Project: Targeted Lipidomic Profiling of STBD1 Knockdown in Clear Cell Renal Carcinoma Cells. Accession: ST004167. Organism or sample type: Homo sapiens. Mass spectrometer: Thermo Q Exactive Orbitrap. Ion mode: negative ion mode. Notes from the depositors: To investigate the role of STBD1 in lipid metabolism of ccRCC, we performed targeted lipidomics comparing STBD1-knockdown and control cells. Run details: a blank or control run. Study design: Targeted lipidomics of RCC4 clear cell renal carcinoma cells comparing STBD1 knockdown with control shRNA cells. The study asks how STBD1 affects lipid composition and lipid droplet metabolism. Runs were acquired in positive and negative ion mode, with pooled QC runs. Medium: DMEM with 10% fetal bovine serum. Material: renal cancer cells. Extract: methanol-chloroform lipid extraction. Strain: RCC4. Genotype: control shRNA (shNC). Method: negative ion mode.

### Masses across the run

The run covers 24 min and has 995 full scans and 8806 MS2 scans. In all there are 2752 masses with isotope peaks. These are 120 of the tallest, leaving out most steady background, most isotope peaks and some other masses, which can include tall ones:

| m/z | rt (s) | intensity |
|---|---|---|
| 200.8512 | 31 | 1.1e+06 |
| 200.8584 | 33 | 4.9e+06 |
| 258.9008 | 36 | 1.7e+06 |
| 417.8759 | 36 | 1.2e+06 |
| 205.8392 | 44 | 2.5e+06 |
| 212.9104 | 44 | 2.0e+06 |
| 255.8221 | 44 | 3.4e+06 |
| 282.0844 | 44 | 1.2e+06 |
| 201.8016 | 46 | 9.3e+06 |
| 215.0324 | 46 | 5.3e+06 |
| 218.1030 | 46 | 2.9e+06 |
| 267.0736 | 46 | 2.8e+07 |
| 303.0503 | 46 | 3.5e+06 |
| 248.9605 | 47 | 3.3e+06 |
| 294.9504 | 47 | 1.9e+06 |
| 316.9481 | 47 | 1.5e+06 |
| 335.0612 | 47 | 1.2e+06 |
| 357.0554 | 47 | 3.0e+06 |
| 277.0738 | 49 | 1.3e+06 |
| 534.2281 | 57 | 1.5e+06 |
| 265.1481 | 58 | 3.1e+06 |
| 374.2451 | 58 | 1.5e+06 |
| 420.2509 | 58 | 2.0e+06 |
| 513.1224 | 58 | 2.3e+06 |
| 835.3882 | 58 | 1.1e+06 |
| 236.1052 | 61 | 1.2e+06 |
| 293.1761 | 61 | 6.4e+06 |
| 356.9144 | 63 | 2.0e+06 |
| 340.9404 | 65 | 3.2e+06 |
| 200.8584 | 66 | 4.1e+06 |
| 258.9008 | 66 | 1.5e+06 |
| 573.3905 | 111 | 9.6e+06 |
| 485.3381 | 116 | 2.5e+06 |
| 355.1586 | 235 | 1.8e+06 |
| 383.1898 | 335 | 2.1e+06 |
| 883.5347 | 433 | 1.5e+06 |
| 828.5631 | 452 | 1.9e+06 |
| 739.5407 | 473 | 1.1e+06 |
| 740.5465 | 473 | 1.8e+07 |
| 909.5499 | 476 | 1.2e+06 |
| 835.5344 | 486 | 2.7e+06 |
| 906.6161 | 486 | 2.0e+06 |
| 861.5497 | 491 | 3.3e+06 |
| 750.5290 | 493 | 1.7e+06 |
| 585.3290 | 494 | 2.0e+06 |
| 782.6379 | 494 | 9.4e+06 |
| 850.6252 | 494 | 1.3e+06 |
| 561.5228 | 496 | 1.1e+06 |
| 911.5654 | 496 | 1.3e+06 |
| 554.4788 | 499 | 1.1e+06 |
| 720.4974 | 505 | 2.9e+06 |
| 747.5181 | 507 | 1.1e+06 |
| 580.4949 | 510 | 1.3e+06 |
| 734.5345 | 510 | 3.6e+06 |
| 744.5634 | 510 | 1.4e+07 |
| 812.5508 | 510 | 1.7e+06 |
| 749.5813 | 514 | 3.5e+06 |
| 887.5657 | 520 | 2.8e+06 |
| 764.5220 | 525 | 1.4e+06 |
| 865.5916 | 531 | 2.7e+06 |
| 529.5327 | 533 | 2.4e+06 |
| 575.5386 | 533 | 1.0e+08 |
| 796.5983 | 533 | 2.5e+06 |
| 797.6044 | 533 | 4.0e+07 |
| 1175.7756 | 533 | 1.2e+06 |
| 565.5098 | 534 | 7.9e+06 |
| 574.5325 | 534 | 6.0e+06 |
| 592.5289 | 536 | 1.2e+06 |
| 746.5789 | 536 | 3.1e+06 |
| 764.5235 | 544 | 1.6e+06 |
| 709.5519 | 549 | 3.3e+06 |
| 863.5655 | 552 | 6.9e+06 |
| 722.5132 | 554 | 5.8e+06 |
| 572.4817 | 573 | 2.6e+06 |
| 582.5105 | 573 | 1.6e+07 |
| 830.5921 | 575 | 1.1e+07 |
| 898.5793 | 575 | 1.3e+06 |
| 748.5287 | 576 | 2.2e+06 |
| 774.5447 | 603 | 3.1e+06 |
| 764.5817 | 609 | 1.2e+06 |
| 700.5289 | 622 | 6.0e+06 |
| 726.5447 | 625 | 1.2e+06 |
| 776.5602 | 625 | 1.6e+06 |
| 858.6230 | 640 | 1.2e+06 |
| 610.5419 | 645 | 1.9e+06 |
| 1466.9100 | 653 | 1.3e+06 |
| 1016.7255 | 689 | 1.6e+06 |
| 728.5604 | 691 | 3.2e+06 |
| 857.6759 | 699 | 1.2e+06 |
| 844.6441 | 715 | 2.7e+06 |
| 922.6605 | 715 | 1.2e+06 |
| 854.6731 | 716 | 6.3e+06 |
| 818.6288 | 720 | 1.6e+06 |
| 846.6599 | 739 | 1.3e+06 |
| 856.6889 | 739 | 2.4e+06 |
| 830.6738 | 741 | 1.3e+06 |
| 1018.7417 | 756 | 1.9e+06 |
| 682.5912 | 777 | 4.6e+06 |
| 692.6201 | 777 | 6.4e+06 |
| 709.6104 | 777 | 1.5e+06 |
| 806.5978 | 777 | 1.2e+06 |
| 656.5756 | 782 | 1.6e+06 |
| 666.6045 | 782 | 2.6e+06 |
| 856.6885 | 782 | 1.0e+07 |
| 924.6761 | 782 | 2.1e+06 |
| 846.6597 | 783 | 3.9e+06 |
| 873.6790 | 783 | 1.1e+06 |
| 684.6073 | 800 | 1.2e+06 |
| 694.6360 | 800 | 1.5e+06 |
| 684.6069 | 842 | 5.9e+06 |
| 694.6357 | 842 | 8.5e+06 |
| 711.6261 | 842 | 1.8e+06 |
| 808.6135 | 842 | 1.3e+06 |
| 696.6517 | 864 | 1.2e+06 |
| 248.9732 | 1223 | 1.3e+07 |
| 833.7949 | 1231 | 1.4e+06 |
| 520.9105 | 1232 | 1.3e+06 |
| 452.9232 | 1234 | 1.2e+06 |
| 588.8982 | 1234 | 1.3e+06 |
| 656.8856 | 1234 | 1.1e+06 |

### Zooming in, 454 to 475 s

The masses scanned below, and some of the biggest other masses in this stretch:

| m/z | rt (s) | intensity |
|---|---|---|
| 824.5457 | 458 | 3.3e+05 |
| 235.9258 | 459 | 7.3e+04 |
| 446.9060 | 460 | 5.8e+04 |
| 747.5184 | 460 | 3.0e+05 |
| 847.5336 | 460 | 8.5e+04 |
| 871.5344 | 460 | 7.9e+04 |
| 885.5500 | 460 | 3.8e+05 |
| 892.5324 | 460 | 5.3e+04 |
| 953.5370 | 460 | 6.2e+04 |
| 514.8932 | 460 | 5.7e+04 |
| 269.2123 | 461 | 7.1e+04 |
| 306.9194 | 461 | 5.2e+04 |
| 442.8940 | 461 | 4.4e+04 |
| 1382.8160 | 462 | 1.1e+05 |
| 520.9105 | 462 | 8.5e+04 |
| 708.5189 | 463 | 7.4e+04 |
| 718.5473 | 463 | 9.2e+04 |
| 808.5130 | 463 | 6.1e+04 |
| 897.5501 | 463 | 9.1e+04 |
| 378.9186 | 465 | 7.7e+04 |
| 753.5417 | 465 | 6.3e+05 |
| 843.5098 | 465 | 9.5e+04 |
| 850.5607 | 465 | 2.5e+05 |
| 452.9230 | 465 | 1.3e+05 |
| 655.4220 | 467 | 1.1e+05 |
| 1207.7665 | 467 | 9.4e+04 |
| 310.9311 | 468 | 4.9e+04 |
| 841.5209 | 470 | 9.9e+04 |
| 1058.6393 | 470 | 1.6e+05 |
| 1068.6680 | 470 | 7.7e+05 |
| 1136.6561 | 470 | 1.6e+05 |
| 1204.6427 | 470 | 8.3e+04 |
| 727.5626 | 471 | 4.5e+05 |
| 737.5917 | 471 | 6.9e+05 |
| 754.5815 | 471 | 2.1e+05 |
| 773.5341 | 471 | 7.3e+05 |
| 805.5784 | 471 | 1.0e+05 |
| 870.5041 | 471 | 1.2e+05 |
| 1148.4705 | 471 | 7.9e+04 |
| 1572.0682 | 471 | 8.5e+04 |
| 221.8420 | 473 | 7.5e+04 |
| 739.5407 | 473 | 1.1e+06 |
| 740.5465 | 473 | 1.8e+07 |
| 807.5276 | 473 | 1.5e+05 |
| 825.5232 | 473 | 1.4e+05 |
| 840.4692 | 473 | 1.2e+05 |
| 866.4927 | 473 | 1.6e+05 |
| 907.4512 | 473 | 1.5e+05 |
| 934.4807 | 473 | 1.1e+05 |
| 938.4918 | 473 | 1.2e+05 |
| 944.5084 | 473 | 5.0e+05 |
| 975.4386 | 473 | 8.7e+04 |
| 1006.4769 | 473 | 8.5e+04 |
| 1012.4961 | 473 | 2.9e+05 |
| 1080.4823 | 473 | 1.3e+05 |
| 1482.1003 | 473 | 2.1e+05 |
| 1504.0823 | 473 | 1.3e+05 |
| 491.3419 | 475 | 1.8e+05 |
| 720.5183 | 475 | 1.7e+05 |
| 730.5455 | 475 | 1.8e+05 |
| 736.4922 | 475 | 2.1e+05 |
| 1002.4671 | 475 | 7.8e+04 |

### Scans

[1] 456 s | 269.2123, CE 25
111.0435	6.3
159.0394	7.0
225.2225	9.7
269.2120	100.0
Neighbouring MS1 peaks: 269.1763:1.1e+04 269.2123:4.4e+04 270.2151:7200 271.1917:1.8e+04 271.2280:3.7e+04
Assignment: The ion is C16H29O3-.

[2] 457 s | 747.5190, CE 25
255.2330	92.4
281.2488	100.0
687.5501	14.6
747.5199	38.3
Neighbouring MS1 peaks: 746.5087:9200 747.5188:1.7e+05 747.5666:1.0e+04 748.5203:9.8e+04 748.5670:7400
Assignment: Lipid: PG 16:0_18:1 (C40H77O10P, [M-H]-).
Annotated peaks: 747.5199 C40H76O10P- (precursor); 281.2488 C18H33O2-; 255.2330 C16H31O2-

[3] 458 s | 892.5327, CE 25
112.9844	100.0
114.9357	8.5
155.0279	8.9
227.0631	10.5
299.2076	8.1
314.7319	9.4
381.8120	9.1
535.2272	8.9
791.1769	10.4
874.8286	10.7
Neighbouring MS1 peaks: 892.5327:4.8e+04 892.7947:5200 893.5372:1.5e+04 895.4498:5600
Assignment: Tentative composition C46H80NNaO12P-. This ion alone may not settle the call.

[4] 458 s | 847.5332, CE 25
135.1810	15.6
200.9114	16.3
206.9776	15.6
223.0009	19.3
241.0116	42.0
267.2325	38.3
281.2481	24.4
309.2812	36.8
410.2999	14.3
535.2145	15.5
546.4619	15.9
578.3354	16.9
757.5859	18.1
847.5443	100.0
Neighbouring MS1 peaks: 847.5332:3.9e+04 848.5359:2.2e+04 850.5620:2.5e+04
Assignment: Level 3: PI 17:1_18:1 | C44H81O13P | [M-H]-. Double-bond positions are not determined.
Annotated peaks: 281.2481 C18H33O2-; 267.2325 C17H31O2-; 241.0116 C6H10O8P-; 223.0009 C6H8O7P-; 206.9776 C5H3O9-

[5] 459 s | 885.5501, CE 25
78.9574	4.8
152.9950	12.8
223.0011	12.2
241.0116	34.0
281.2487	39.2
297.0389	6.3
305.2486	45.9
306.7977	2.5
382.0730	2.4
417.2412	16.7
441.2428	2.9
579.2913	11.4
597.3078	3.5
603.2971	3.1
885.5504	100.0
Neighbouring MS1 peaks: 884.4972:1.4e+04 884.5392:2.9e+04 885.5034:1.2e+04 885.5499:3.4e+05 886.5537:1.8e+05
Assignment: [M-H]- of PI 18:1_20:3, C47H83O13P (rule-based lipid annotation).
Annotated peaks: 885.5504 C47H82O13P- (precursor); 441.2428 C30H33O3-; 417.2412 C21H38O6P-; 305.2486 C20H33O2-; 297.0389 C9H14O9P-; 281.2487 C18H33O2-; 241.0116 C6H10O8P-; 223.0011 C6H8O7P-; 152.9950 C3H6O5P-

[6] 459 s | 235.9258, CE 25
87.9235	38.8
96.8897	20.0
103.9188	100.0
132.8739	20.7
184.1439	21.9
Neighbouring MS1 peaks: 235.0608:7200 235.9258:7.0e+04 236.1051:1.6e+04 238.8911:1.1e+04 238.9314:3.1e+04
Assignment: Reads as inorganic or metal-containing ion.

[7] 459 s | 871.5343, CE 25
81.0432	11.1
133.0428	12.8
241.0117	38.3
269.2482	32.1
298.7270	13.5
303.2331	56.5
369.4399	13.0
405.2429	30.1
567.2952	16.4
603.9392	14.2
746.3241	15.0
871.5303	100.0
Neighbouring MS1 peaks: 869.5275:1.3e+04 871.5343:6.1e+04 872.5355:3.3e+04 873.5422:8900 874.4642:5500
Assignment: Level 3: PI 17:0_20:4 | C46H81O13P | [M-H]-.
Annotated peaks: 871.5303 C46H80O13P- (precursor); 567.2952 C26H48O11P-; 405.2429 C27H33O3-; 303.2331 C20H31O2-; 269.2482 C17H33O2-; 241.0117 C6H10O8P-

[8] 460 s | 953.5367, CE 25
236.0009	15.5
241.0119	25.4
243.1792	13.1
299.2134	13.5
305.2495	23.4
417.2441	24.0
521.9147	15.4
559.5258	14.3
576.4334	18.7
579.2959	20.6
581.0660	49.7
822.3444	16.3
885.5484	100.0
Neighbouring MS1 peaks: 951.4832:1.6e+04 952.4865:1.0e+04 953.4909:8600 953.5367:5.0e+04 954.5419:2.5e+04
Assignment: Comes out with scan 5, and the two masses fit one molecule, C47H83O13P, as [M-H]- there and [M-H+HCOONa]- here. A weak lead: PI 38:4, C47H83O13P, [M-H+HCOONa]-. This ion alone may not settle the call.
Annotated peaks: 559.5258 C41H67-; 417.2441 C28H33O3-

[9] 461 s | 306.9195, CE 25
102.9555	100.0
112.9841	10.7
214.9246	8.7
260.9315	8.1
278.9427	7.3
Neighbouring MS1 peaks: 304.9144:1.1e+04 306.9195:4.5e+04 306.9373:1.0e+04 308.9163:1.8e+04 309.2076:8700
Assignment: Reads as inorganic or metal-containing ion.

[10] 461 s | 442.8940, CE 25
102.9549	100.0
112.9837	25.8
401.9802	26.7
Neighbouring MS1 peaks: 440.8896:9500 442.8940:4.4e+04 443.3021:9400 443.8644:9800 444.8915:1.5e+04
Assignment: Reads as inorganic or metal-containing ion. A better scan would help confirm this.

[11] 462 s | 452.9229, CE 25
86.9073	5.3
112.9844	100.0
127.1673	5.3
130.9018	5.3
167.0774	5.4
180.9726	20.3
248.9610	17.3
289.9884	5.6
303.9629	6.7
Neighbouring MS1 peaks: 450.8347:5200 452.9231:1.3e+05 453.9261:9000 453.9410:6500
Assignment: Reads as inorganic or metal-containing ion.

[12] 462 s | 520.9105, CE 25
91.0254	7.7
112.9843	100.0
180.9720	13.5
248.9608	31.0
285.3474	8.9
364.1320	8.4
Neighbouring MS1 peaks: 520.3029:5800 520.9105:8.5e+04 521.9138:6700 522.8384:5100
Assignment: Reads as inorganic or metal-containing ion.

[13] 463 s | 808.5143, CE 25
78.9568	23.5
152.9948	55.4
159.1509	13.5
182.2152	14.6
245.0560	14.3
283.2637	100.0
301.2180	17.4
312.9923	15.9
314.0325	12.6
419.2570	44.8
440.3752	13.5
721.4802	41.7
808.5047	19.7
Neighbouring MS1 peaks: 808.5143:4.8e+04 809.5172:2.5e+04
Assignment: The fragments point to phosphatidylserine: PS 18:0_20:5, C44H76NO10P, [M-H]-. Chain lengths come from the fragments; sn-positions and double-bond positions are open.
Annotated peaks: 808.5047 C44H75NO10P- (precursor); 721.4802 C41H70O8P-; 440.3752 C26H50NO4-; 419.2570 C21H40O6P-; 301.2180 C20H29O2-; 283.2637 C18H35O2-

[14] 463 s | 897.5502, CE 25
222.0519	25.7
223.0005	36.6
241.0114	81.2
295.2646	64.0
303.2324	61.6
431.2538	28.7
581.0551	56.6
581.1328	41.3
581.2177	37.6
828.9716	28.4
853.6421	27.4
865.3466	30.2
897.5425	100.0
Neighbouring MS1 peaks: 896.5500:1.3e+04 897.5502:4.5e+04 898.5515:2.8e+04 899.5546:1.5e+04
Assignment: phosphatidylinositol; PI 19:1_20:4; C48H83O13P; [M-H]-. Chain lengths come from the fragments; sn-positions and double-bond positions are open.
Annotated peaks: 897.5425 C48H82O13P- (precursor); 303.2324 C20H31O2-; 295.2646 C19H35O2-; 241.0114 C6H10O8P-; 223.0005 C6H8O7P-

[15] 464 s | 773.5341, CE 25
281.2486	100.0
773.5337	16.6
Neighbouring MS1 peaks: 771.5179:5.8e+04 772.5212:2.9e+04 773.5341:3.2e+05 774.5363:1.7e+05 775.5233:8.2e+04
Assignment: Likely formula C42H79O10P ([M-H]-, ion C42H78O10P-). Likely class: Glycerophospholipids.
Annotated peaks: 773.5337 C42H78O10P- (precursor); 281.2486 C18H33O2-

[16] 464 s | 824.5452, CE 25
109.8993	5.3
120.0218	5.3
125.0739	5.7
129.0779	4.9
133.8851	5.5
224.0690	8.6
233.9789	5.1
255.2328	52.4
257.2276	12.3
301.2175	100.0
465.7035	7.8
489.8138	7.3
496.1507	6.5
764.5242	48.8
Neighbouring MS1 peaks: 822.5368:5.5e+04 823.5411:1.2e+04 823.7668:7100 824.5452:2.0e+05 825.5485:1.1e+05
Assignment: [M+HCOO]- of PC 16:0_20:5, C44H78NO8P (rule-based lipid annotation). Double-bond positions are not determined.
Annotated peaks: 764.5242 C43H75NO8P-; 301.2175 C20H29O2-; 257.2276 C19H29-; 255.2328 C16H31O2-; 224.0690 C7H15NO5P-

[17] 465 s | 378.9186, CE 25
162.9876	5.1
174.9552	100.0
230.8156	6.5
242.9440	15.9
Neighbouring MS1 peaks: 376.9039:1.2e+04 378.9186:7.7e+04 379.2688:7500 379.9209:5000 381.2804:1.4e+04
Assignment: Reads as inorganic or metal-containing ion.

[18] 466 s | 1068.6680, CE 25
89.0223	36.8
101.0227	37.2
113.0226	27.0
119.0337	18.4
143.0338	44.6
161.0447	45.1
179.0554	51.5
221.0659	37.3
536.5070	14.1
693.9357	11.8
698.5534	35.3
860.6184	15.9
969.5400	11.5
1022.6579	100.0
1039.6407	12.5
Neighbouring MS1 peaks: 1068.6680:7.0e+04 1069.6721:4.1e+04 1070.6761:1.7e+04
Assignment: The ion is C53H98NO20-.

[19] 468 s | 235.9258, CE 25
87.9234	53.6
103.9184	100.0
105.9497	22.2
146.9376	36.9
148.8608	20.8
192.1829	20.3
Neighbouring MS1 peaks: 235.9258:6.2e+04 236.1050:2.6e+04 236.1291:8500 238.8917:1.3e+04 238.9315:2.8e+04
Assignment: Reads as inorganic or metal-containing ion.

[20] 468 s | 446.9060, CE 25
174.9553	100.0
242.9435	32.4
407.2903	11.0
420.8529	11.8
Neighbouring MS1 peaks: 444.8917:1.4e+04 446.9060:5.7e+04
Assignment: Reads as inorganic or metal-containing ion.

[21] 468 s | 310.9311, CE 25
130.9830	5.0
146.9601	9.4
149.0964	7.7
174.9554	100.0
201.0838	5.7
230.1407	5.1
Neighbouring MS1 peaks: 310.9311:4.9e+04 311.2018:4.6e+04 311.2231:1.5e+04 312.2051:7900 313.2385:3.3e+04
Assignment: Reads as inorganic or metal-containing ion. The spectrum may be mixed.

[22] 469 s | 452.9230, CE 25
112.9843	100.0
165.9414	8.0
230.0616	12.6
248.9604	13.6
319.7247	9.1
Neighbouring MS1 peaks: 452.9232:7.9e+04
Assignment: Reads as inorganic or metal-containing ion.

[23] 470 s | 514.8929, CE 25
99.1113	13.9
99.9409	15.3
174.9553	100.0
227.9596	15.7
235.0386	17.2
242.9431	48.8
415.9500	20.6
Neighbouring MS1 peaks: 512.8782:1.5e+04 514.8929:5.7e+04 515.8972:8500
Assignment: Reads as inorganic or metal-containing ion.

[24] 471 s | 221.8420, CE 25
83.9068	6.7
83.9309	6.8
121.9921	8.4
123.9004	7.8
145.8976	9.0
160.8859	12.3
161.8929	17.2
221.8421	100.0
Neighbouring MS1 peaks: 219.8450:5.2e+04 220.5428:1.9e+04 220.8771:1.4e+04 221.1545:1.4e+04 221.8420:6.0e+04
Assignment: Reads as inorganic or metal-containing ion.

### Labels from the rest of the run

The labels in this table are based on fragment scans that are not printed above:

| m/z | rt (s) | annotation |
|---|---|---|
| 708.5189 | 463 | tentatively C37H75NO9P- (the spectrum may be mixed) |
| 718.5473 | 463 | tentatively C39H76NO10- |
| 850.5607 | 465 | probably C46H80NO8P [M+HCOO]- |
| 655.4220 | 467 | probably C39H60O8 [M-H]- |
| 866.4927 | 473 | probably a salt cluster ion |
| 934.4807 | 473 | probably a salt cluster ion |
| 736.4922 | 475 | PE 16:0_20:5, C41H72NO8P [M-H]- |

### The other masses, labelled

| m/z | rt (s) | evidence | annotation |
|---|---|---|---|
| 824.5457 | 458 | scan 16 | PC 16:0_20:5, C44H78NO8P [M+HCOO]- |
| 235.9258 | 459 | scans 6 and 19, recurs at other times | probably an inorganic or metal-containing ion (perhaps background, or a peak's tail) |
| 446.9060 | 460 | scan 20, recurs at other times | probably an inorganic or metal-containing ion (perhaps background, or a peak's tail) |
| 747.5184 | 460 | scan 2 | PG 16:0_18:1 or its isomer BMP, C40H77O10P [M-H]- |
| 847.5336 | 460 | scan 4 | PI 17:1_18:1, C44H81O13P [M-H]- |
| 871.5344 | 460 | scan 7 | PI 17:0_20:4, C46H81O13P [M-H]- |
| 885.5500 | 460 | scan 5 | PI 18:1_20:3, C47H83O13P [M-H]- |
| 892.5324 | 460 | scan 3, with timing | probably [M+HCOO+HCOONa]- of the molecule that gives 824.5457 (PC 16:0_20:5) |
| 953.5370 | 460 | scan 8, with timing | probably [M-H+HCOONa]- of the molecule that gives 885.5500 (PI 18:1_20:3) |
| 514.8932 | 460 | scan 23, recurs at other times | probably an inorganic or metal-containing ion (perhaps background, or a peak's tail) |
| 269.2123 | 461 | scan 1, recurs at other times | probably C16H29O3- (perhaps background, or a peak's tail) |
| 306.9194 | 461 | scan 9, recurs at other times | probably an inorganic or metal-containing ion (perhaps background, or a peak's tail) |
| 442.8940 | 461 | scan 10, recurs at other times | probably an inorganic or metal-containing ion (perhaps background, or a peak's tail) |
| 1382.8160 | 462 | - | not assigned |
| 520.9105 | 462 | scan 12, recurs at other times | probably an inorganic or metal-containing ion (perhaps background, or a peak's tail) |
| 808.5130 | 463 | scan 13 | PS 18:0_20:5, C44H76NO10P [M-H]- |
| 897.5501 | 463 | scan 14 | PI 19:1_20:4, C48H83O13P [M-H]- |
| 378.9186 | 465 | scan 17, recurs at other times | probably an inorganic or metal-containing ion (perhaps background, or a peak's tail) |
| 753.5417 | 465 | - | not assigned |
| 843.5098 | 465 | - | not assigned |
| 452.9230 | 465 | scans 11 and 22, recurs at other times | probably an inorganic or metal-containing ion (perhaps background, or a peak's tail) |
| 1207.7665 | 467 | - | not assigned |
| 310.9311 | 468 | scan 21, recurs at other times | probably an inorganic or metal-containing ion (perhaps background, or a peak's tail) |
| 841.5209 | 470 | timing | probably [M-H+HCOONa]- of the molecule that gives 773.5341 (C42H79O10P) |
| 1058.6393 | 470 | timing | probably [M+Cl]- of the molecule that gives 1068.6680 (C52H97NO18) |
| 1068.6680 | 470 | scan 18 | probably C53H98NO20-, which with 1058.6393 and 1136.6561 fits [M+HCOO]- of C52H97NO18 |
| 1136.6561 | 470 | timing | probably [M+HCOO+HCOONa]- of the molecule that gives 1068.6680 (C52H97NO18) |
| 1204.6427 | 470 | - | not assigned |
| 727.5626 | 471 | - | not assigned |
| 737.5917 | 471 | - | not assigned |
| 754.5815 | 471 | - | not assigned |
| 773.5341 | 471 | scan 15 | probably C42H79O10P [M-H]- |
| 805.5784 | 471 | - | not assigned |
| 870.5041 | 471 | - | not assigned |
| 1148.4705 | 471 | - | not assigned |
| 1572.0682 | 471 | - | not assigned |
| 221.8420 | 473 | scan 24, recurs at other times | probably an inorganic or metal-containing ion (perhaps background, or a peak's tail) |
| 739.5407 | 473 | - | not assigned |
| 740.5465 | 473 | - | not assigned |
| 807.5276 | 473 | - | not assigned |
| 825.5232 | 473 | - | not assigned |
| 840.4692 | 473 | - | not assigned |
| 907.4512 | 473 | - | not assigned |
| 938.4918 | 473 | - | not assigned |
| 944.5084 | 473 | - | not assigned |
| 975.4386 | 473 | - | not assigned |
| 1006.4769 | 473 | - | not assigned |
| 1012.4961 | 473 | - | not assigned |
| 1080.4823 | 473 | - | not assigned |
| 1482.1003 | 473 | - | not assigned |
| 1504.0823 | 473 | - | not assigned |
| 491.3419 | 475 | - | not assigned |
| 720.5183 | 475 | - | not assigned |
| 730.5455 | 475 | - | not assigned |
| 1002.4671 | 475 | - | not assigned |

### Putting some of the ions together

- At 458 s, 2 masses probably come from one molecule, PC 16:0_20:5 (C44H78NO8P): 824.5457 [M+HCOO]- and 892.5324 [M+HCOO+HCOONa]-.
- At 460 s, 2 masses probably come from one molecule, PI 18:1_20:3 (C47H83O13P): 885.5500 [M-H]- and 953.5370 [M-H+HCOONa]-.
- At 470 s, 3 masses probably come from one molecule, C52H97NO18: 1068.6680 [M+HCOO]-, 1058.6393 [M+Cl]- and 1136.6561 [M+HCOO+HCOONa]-.
- At 471 s, 2 masses probably come from one molecule, C42H79O10P: 773.5341 [M-H]- and 841.5209 [M-H+HCOONa]-.